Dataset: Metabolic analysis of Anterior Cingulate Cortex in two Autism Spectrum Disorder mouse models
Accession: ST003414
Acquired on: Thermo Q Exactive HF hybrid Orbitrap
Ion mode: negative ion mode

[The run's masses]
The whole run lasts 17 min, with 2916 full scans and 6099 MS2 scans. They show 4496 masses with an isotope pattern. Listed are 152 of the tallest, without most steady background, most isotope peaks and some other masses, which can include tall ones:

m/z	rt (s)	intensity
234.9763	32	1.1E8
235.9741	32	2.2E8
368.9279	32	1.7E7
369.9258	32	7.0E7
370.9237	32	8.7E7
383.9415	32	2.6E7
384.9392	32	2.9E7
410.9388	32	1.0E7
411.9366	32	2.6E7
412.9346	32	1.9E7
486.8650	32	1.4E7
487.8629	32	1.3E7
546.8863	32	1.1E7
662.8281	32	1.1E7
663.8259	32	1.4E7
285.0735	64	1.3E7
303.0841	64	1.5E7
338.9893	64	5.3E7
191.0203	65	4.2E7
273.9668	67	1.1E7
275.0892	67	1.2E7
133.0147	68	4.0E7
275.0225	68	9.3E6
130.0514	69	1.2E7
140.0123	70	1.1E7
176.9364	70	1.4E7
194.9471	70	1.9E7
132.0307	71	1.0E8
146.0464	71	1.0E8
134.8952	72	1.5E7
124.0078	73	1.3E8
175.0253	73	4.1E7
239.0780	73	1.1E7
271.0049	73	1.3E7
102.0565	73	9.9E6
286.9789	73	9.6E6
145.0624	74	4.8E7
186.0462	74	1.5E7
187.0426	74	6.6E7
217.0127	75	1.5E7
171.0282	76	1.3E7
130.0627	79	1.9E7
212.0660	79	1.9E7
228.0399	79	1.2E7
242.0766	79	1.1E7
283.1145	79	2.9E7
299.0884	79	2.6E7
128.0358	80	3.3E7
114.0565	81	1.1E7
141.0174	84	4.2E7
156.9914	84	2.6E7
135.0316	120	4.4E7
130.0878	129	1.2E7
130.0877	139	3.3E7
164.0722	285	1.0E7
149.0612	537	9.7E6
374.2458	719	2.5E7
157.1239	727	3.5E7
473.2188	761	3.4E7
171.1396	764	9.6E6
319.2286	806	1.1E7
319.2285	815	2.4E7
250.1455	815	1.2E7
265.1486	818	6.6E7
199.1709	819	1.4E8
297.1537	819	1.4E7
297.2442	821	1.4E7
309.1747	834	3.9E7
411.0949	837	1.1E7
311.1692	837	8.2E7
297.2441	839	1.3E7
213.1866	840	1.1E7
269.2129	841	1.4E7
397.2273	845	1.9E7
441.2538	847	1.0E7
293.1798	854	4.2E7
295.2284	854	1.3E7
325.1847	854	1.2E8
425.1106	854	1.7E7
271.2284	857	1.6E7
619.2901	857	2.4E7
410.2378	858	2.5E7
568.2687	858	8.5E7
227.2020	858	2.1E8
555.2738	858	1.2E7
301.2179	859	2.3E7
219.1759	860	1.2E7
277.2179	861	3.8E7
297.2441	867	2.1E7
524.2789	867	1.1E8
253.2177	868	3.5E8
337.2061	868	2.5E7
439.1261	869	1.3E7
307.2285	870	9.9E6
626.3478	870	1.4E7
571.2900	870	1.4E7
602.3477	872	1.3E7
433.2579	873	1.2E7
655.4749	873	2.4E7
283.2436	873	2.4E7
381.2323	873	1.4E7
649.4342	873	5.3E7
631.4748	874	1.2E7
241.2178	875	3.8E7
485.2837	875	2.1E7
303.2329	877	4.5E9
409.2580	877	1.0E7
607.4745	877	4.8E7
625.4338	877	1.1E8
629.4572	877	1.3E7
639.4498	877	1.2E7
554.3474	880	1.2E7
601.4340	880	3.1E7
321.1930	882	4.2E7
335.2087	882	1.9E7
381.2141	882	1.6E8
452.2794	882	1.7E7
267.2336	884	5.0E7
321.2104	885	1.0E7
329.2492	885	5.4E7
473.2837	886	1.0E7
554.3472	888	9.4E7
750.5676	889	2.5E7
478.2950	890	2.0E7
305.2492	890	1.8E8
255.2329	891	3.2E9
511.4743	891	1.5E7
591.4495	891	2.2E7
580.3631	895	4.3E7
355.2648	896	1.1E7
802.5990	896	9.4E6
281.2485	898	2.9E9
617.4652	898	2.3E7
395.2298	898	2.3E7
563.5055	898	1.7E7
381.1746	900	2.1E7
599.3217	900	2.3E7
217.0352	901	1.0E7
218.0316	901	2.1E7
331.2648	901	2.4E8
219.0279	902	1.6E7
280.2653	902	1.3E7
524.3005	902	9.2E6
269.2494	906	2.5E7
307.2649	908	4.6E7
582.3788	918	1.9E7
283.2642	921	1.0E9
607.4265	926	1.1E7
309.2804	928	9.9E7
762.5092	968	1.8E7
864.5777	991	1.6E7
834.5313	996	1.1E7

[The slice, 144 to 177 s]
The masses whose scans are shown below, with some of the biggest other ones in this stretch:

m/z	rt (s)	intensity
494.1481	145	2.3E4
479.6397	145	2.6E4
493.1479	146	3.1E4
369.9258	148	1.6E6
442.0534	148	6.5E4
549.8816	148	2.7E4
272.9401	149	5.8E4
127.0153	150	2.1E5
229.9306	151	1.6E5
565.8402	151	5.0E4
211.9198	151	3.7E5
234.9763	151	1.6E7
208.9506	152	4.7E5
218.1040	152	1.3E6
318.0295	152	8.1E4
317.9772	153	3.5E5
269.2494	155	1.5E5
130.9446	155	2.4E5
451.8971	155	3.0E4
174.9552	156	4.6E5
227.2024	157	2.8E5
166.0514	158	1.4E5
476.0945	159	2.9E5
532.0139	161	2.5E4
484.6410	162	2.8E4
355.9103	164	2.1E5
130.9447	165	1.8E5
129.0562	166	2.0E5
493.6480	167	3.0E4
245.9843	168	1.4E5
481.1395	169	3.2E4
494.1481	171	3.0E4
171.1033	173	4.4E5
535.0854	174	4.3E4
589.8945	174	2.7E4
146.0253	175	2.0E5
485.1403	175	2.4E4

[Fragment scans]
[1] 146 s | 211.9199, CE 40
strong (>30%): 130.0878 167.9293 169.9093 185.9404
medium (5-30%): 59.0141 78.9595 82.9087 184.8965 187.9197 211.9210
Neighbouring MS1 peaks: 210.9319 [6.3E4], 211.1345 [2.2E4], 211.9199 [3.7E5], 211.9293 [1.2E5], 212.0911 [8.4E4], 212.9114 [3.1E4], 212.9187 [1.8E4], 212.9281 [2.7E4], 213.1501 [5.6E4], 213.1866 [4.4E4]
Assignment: Likely inorganic or metal-containing ion.

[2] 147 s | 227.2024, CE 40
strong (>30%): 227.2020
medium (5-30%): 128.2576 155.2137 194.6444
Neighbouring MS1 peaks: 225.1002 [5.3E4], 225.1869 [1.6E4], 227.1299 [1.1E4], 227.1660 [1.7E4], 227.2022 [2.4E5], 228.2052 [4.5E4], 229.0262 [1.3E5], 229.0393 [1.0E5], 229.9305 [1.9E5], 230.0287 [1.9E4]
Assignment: Ion formula probably C14H27O2-. A better scan would help confirm this.

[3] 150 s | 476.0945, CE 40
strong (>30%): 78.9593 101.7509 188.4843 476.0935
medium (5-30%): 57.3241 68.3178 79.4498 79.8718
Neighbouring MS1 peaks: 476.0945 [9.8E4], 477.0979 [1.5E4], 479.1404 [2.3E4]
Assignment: Likely inorganic or metal-containing ion. A better scan would help confirm this.

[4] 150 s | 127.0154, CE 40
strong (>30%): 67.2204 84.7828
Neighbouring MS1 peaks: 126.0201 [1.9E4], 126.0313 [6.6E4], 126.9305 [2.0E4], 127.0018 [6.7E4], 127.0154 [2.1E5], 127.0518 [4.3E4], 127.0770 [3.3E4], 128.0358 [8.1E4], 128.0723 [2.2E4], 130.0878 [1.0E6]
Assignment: Ion formula probably C4H3N2O3-. A better scan would help confirm this.

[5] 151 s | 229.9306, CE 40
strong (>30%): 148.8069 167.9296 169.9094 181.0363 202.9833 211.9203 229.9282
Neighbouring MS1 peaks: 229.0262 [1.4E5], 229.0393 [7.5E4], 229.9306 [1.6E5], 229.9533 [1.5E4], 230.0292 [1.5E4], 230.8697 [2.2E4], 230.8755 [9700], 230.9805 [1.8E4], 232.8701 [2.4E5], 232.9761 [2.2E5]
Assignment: Likely inorganic or metal-containing ion. A better scan would help confirm this.

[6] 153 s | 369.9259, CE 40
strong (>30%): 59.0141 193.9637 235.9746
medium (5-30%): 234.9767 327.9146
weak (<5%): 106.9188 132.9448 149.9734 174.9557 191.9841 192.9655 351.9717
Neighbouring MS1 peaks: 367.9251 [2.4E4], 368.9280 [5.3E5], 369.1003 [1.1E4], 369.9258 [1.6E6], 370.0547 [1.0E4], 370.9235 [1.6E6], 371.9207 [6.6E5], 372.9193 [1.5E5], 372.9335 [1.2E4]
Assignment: Likely inorganic or metal-containing ion.

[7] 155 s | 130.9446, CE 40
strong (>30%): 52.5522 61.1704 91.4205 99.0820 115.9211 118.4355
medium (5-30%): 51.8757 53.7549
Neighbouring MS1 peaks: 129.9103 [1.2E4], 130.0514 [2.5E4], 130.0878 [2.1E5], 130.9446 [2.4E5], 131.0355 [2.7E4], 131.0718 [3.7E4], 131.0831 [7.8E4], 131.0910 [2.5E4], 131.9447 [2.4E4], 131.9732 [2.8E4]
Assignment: Likely inorganic or metal-containing ion. A better scan would help confirm this.

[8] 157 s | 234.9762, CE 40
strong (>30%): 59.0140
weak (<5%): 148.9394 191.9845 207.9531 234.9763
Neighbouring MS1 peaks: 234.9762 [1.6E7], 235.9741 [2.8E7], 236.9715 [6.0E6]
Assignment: Formula candidates: C6H4ClN2O6- 0.10.

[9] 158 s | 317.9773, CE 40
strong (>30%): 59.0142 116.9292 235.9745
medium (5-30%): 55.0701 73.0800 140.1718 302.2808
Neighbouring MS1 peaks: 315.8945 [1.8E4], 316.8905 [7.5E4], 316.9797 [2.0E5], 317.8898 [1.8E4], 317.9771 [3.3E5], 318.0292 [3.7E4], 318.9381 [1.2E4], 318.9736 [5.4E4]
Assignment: Likely salt cluster ion: C6H11NO8PNaK-.

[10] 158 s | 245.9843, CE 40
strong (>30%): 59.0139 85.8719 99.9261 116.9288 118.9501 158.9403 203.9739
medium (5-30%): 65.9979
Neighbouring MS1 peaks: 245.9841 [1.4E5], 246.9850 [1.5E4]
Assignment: Likely inorganic or metal-containing ion.

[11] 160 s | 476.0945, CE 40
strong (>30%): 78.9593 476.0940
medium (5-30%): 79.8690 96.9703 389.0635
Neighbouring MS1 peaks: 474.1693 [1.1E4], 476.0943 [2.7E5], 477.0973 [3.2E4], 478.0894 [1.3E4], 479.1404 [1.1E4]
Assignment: Likely inorganic or metal-containing ion.

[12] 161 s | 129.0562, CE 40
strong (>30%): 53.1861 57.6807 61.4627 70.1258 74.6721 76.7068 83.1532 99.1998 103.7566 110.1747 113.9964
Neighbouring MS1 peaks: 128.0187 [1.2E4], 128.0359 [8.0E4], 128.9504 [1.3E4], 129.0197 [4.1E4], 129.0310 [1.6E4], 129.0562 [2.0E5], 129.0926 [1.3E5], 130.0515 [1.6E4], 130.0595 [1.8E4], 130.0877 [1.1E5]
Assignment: Ion formula C6H9O3-; adduct and structure open. A better scan would help confirm this. Much of the strong signal is not assigned to this ion. The spectrum may be mixed.

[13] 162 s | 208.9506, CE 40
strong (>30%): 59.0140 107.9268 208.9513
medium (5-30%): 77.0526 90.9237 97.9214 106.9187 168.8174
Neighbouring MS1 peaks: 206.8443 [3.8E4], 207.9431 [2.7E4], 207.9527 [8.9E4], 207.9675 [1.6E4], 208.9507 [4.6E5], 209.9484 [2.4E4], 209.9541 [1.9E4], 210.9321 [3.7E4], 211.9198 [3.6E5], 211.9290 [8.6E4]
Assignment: Likely inorganic or metal-containing ion.

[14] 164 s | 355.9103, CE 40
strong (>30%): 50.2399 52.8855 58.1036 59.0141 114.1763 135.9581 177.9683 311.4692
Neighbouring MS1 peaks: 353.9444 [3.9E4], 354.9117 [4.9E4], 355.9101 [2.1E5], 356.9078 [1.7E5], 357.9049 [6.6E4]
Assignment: Likely inorganic or metal-containing ion. A better scan would help confirm this.

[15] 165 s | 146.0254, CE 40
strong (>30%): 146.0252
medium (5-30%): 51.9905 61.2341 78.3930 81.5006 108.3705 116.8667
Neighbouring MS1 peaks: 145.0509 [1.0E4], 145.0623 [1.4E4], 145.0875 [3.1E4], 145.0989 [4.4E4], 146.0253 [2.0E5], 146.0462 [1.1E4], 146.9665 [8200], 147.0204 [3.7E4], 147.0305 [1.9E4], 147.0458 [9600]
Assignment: Ion formula probably C8H4NO2-. A better scan would help confirm this.

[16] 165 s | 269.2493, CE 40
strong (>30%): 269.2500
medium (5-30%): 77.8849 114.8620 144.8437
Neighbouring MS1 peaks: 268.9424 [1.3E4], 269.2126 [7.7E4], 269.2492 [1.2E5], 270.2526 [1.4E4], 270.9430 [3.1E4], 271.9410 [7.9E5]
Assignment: Ion formula C17H33O2-; adduct and structure open.

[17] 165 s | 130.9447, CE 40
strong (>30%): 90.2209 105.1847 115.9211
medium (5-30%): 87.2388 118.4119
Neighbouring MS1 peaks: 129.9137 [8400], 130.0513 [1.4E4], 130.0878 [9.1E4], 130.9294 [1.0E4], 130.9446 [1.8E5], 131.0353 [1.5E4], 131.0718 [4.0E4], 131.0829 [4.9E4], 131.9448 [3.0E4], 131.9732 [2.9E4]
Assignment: Likely inorganic or metal-containing ion. A better scan would help confirm this.

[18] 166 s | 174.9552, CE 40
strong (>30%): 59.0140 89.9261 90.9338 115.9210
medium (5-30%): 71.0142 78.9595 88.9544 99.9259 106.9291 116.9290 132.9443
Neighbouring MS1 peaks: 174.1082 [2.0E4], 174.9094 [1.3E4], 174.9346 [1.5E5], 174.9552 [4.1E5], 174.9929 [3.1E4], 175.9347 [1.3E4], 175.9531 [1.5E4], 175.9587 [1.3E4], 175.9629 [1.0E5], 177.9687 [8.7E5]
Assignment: Likely inorganic or metal-containing ion.

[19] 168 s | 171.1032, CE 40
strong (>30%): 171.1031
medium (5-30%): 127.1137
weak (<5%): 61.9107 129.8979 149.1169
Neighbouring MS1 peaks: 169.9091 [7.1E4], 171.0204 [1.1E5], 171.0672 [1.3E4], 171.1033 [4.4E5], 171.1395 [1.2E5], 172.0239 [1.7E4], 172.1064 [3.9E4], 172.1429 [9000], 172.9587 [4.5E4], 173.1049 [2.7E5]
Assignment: Ion formula C9H15O3-; adduct and structure open.

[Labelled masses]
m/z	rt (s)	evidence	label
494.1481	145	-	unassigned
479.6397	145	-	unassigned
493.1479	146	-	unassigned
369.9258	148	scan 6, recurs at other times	probably an inorganic or metal-containing ion (perhaps background, or a peak's tail)
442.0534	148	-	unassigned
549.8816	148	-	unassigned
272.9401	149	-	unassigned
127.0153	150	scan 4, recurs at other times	tentatively C4H3N2O3- (perhaps background, or a peak's tail)
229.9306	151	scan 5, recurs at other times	probably an inorganic or metal-containing ion (perhaps background, or a peak's tail)
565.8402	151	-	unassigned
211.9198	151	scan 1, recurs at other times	probably an inorganic or metal-containing ion (perhaps background, or a peak's tail)
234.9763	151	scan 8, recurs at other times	unassigned (perhaps background, or a peak's tail)
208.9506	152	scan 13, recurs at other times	probably an inorganic or metal-containing ion (perhaps background, or a peak's tail)
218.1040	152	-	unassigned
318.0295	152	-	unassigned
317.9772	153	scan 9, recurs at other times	probably a salt cluster ion (perhaps background, or a peak's tail)
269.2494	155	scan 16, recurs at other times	probably C17H33O2- (perhaps background, or a peak's tail)
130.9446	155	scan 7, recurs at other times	probably an inorganic or metal-containing ion (perhaps background, or a peak's tail)
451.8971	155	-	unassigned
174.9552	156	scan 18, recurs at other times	probably an inorganic or metal-containing ion (perhaps background, or a peak's tail)
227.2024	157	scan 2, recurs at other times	tentatively C14H27O2- (perhaps background, or a peak's tail)
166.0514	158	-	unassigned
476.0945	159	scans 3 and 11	probably an inorganic or metal-containing ion
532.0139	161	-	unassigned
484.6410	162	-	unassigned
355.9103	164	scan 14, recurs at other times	probably an inorganic or metal-containing ion (perhaps background, or a peak's tail)
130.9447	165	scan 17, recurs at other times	probably an inorganic or metal-containing ion (perhaps background, or a peak's tail)
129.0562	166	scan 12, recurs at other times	probably C6H9O3- (the spectrum may be mixed) (perhaps background, or a peak's tail)
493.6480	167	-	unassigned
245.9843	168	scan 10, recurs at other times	probably an inorganic or metal-containing ion (perhaps background, or a peak's tail)
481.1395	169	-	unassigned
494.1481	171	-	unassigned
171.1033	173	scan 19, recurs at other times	probably C9H15O3- (perhaps background, or a peak's tail)
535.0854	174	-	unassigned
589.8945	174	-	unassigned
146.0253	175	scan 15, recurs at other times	tentatively C8H4NO2- (perhaps background, or a peak's tail)
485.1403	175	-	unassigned